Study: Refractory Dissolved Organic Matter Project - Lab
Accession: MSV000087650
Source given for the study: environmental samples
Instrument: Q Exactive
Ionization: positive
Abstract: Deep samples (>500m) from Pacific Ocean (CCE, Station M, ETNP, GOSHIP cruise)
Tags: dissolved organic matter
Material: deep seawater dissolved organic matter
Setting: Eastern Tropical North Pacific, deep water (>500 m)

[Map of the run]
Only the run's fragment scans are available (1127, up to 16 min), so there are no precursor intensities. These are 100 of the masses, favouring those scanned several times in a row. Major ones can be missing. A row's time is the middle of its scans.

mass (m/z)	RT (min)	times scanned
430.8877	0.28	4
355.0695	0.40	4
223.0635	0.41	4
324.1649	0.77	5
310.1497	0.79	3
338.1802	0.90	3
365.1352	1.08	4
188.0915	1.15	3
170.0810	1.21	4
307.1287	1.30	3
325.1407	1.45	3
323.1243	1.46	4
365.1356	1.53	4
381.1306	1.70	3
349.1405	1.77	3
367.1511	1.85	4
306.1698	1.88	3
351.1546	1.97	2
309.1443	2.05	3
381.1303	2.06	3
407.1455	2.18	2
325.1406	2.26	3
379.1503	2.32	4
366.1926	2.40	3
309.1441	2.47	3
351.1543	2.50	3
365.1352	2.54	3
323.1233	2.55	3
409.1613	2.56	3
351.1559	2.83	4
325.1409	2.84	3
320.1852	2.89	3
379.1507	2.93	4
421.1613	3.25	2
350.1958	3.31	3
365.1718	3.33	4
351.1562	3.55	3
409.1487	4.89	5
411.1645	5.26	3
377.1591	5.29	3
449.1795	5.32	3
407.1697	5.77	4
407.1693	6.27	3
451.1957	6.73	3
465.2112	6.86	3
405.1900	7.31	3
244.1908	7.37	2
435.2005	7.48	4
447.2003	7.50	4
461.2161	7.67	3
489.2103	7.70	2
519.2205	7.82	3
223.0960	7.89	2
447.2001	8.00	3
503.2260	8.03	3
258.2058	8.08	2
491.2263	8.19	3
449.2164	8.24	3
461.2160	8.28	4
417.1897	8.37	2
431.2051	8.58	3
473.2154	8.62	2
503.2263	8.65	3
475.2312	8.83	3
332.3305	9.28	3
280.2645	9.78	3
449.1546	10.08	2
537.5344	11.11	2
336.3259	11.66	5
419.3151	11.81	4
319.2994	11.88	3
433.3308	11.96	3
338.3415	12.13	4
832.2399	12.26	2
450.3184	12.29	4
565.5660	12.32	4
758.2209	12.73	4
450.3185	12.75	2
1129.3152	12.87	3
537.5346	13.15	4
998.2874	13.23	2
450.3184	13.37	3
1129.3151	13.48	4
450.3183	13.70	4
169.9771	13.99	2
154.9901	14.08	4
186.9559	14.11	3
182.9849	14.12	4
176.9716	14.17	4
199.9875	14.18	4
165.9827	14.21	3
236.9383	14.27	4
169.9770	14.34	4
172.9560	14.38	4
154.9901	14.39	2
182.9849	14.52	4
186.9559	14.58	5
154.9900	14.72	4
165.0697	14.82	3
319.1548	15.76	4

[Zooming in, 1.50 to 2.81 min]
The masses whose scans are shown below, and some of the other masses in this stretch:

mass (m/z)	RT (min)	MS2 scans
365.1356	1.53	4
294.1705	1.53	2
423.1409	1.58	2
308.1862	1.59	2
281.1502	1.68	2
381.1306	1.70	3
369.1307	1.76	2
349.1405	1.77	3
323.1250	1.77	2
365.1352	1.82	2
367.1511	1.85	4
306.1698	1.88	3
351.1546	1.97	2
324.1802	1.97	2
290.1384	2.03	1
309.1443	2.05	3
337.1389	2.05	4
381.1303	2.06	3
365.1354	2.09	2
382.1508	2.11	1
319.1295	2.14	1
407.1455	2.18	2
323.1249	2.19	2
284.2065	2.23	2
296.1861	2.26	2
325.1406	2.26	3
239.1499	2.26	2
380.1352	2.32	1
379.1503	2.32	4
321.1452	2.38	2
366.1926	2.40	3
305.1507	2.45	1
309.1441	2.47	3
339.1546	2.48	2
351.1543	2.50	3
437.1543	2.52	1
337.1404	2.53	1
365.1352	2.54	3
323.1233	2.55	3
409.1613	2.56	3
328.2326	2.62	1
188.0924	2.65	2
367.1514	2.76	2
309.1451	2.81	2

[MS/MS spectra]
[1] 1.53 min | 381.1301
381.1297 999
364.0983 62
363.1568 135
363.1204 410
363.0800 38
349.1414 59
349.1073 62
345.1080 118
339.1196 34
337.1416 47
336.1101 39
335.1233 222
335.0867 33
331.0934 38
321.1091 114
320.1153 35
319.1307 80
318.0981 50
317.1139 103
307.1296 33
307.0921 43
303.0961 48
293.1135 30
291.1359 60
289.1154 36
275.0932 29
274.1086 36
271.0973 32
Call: Likely metal adduct ion. Estimated probability 0.64.

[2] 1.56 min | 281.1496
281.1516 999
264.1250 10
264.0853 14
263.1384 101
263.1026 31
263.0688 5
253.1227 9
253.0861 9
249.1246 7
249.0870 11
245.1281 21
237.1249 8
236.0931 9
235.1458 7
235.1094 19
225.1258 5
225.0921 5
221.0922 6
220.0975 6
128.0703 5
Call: Precursor loses H2O to 263.1384, 2 H2O to 245.1281. Low-mass fragments fit 128.0703 C6H10NO2+. No confident formula. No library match.

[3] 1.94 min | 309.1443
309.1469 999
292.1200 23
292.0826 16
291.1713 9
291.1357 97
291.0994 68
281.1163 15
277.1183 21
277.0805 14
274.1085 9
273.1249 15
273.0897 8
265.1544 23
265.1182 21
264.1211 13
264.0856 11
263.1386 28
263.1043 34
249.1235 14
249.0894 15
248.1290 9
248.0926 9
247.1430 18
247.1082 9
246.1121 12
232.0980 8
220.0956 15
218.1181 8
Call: Precursor loses CH4O to 277.1183, CO2 to 265.1544, CH2O2 to 263.1386, C2H4O2 to 249.1235. No confident formula. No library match.

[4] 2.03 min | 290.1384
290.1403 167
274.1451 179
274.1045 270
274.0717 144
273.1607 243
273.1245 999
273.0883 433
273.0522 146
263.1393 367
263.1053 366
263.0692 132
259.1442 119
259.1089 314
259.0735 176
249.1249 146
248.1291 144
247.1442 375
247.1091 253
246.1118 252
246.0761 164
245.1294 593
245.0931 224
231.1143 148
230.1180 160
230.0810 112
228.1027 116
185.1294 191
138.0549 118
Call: Precursor loses C2H4O2 to 230.1180. Low-mass fragments fit 138.0549 C7H8NO2+. No confident formula. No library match.

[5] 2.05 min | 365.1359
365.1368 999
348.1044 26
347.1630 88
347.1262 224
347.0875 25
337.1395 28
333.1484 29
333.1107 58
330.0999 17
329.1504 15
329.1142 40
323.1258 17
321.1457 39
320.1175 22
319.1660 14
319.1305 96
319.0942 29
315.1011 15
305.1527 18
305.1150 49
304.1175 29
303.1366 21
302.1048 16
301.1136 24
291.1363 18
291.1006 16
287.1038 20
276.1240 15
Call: Precursor loses 2 H2O to 329.1142, CO2 to 321.1457, CH2O2 to 319.1305, C2H4O2 to 305.1150. No confident formula. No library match.

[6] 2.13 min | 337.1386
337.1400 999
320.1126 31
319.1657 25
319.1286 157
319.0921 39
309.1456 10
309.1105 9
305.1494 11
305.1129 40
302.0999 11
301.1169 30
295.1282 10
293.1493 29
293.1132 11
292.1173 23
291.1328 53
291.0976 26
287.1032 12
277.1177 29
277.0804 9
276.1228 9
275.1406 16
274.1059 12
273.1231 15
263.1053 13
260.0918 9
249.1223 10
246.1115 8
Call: Tentative composition C16H21N2O6+. Estimated probability 0.85.
Peak assignments: 246.1115: C14H16NO3+ | 249.1223: C13H17N2O3+ | 273.1231: C15H17N2O3+ | 274.1059: C15H16NO4+ | 276.1228: C15H18NO4+ | 277.0804: C13H13N2O5+ | 277.1177: C14H17N2O4+ | 291.1328: C15H19N2O4+ | 292.1173: C15H18NO5+ | 293.1493: C15H21N2O4+ | 295.1282: C14H19N2O5+ | 301.1169: C16H17N2O4+ | 305.1129: C15H17N2O5+ | 319.1286: C16H19N2O5+ | 320.1126: C16H18NO6+ | 337.1400: C16H21N2O6+ precursor

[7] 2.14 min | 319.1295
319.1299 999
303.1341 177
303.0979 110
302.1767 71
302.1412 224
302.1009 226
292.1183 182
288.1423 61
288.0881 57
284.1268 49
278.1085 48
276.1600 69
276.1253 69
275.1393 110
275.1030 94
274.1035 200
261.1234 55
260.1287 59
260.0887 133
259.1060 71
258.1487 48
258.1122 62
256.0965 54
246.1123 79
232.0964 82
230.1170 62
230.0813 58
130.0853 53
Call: Precursor loses HCN to 292.1183, CO2 to 275.1393. Low-mass fragments fit 130.0853 C6H12NO2+. No confident formula. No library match.

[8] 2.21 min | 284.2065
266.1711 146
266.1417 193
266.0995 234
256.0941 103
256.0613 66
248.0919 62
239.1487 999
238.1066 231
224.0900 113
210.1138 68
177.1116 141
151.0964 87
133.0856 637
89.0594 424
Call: Ion C12H30NO6+, likely [M+NH4]+ of C12H26O6; structure open. Estimated probability 0.91. Class: Organooxygen compounds.
Candidates for C12H26O6 [M+NH4]+, with the chance of each: 0.41 3,6,9,12,15-Pentaoxaheptadecan-1-ol, CCOCCOCCOCCOCCOCCO | 0.59 other
Peak assignments: 89.0594: C4H9O2+ | 133.0856: C6H13O3+ | 151.0964: C6H15O4+ | 239.1487: C10H23O6+

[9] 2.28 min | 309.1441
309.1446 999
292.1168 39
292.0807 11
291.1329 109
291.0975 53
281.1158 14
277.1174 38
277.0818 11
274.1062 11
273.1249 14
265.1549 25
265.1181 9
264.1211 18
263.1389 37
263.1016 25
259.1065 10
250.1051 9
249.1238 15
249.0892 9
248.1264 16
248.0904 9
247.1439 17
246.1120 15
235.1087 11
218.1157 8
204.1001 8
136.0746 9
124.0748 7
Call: Ion formula C15H21N2O5+; adduct and structure open. Estimated probability 1.00.
Peak assignments: 124.0748: C7H10NO+ | 136.0746: C8H10NO+ | 204.1001: C12H14NO2+ | 218.1157: C13H16NO2+ | 246.1120: C14H16NO3+ | 247.1439: C14H19N2O2+ | 248.0904: C13H14NO4+ | 248.1264: C14H18NO3+ | 259.1065: C14H15N2O3+ | 263.1016: C13H15N2O4+ | 264.1211: C14H18NO4+ | 265.1181: C13H17N2O4+ | 274.1062: C15H16NO4+ | 277.1174: C14H17N2O4+ | 291.1329: C15H19N2O4+ | 292.1168: C15H18NO5+ | 309.1446: C15H21N2O5+ precursor

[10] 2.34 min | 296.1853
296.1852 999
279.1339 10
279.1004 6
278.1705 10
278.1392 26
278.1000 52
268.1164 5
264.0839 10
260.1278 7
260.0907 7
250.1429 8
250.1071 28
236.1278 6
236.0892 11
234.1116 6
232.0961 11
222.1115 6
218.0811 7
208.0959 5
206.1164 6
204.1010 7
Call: Tentative composition C16H26NO4+. Another ion of the same compound would help confirm this.

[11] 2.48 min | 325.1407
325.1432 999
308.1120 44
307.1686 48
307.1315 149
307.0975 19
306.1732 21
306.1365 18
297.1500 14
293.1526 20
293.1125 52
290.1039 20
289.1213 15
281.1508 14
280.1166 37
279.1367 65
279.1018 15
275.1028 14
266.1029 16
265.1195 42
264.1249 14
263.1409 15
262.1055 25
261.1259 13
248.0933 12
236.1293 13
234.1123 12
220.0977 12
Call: Precursor loses H2O + NH3 to 290.1039, C2H4O2 to 265.1195. No confident formula. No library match.

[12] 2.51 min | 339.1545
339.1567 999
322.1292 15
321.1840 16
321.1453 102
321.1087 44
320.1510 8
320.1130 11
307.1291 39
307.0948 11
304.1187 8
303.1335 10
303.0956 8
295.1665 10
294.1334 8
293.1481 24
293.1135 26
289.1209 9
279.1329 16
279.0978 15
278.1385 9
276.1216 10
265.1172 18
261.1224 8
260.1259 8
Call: Precursor loses CH2O2 to 293.1481, C2H4O2 to 279.1329. No confident formula. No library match.

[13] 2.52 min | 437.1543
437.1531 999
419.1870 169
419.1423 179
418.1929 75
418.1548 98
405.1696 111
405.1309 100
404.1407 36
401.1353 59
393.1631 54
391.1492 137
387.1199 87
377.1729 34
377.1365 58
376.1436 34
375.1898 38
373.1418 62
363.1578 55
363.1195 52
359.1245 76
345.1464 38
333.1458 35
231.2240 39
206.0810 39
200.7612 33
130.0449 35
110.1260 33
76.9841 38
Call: Precursor loses H2O to 419.1423, CO2 to 393.1631, CH2O2 to 391.1492. No confident formula. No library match.

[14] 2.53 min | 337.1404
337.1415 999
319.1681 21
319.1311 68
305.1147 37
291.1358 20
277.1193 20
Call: Likely metal adduct ion. Estimated probability 0.51.

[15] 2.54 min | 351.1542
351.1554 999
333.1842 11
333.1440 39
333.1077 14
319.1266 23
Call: [M+H]+ of C17H22N2O6; best candidate, uncertain: COCCNC(=O)c1c(-c2ccc(OC)c(OC)c2)noc1C(C)O. Estimated probability 0.52.
Candidates for C17H22N2O6 [M+H]+, with the chance of each: 0.52 COCCNC(=O)c1c(-c2ccc(OC)c(OC)c2)noc1C(C)O | 0.48 other
Peak assignments: 319.1266: C16H19N2O5+ | 333.1440: C17H21N2O5+ | 351.1554: C17H23N2O6+ precursor

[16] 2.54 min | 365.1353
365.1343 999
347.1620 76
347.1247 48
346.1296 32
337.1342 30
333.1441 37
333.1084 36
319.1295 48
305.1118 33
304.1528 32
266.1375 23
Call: Tentative composition C20H22NaO5+. This scan alone may not settle the call.

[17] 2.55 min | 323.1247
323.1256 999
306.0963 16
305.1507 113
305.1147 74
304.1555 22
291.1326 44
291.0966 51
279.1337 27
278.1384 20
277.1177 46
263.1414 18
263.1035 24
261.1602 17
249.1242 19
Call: Tentative composition C15H19N2O6+.

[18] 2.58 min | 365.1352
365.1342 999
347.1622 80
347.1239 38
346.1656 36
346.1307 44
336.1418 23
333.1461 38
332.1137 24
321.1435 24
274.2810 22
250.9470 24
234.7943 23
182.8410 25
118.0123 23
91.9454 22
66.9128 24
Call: Tentative composition C20H22NaO5+. This scan alone may not settle the call.

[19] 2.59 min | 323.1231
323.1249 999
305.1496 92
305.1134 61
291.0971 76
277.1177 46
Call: Ion C15H19N2O6+, likely [M+H]+ of C15H18N2O6; structure open.

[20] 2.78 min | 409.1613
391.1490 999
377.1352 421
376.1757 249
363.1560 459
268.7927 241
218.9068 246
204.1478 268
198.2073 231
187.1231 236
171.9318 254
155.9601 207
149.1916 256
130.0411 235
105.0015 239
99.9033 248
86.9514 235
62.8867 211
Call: Tentative composition C22H26NaO6+.

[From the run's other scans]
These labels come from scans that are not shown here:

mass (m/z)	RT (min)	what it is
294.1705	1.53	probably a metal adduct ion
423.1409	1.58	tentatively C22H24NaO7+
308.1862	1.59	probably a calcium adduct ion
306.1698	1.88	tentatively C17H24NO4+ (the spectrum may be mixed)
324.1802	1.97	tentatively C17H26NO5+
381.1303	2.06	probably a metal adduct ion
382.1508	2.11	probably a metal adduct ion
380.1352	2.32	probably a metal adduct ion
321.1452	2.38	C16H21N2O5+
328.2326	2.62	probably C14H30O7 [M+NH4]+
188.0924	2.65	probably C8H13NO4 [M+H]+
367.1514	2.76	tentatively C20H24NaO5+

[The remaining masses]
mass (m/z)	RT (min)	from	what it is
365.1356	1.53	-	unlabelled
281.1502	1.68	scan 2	unlabelled
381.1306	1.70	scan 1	probably a metal adduct ion
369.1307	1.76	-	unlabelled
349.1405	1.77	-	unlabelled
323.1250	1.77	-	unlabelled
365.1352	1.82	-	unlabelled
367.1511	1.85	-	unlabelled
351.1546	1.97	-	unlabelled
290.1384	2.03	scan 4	unlabelled
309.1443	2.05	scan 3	unlabelled
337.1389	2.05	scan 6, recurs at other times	tentatively C16H21N2O6+ (perhaps background, or a peak's tail)
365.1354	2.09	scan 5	unlabelled
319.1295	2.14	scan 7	unlabelled
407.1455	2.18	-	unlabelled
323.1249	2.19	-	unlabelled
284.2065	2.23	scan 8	probably C12H26O6 [M+NH4]+
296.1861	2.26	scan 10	tentatively C16H26NO4+
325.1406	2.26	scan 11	unlabelled
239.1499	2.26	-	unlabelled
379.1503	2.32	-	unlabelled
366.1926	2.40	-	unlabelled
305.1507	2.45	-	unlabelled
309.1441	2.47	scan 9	C15H21N2O5+
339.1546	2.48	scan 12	unlabelled
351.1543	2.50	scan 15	tentatively COCCNC(=O)c1c(-c2ccc(OC)c(OC)c2)noc1C(C)O, C17H22N2O6 [M+H]+
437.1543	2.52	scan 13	unlabelled
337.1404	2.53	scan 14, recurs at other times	probably a metal adduct ion (perhaps background, or a peak's tail)
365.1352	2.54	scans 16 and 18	tentatively C20H22NaO5+
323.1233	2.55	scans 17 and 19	probably C15H18N2O6 [M+H]+
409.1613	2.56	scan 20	tentatively C22H26NaO6+
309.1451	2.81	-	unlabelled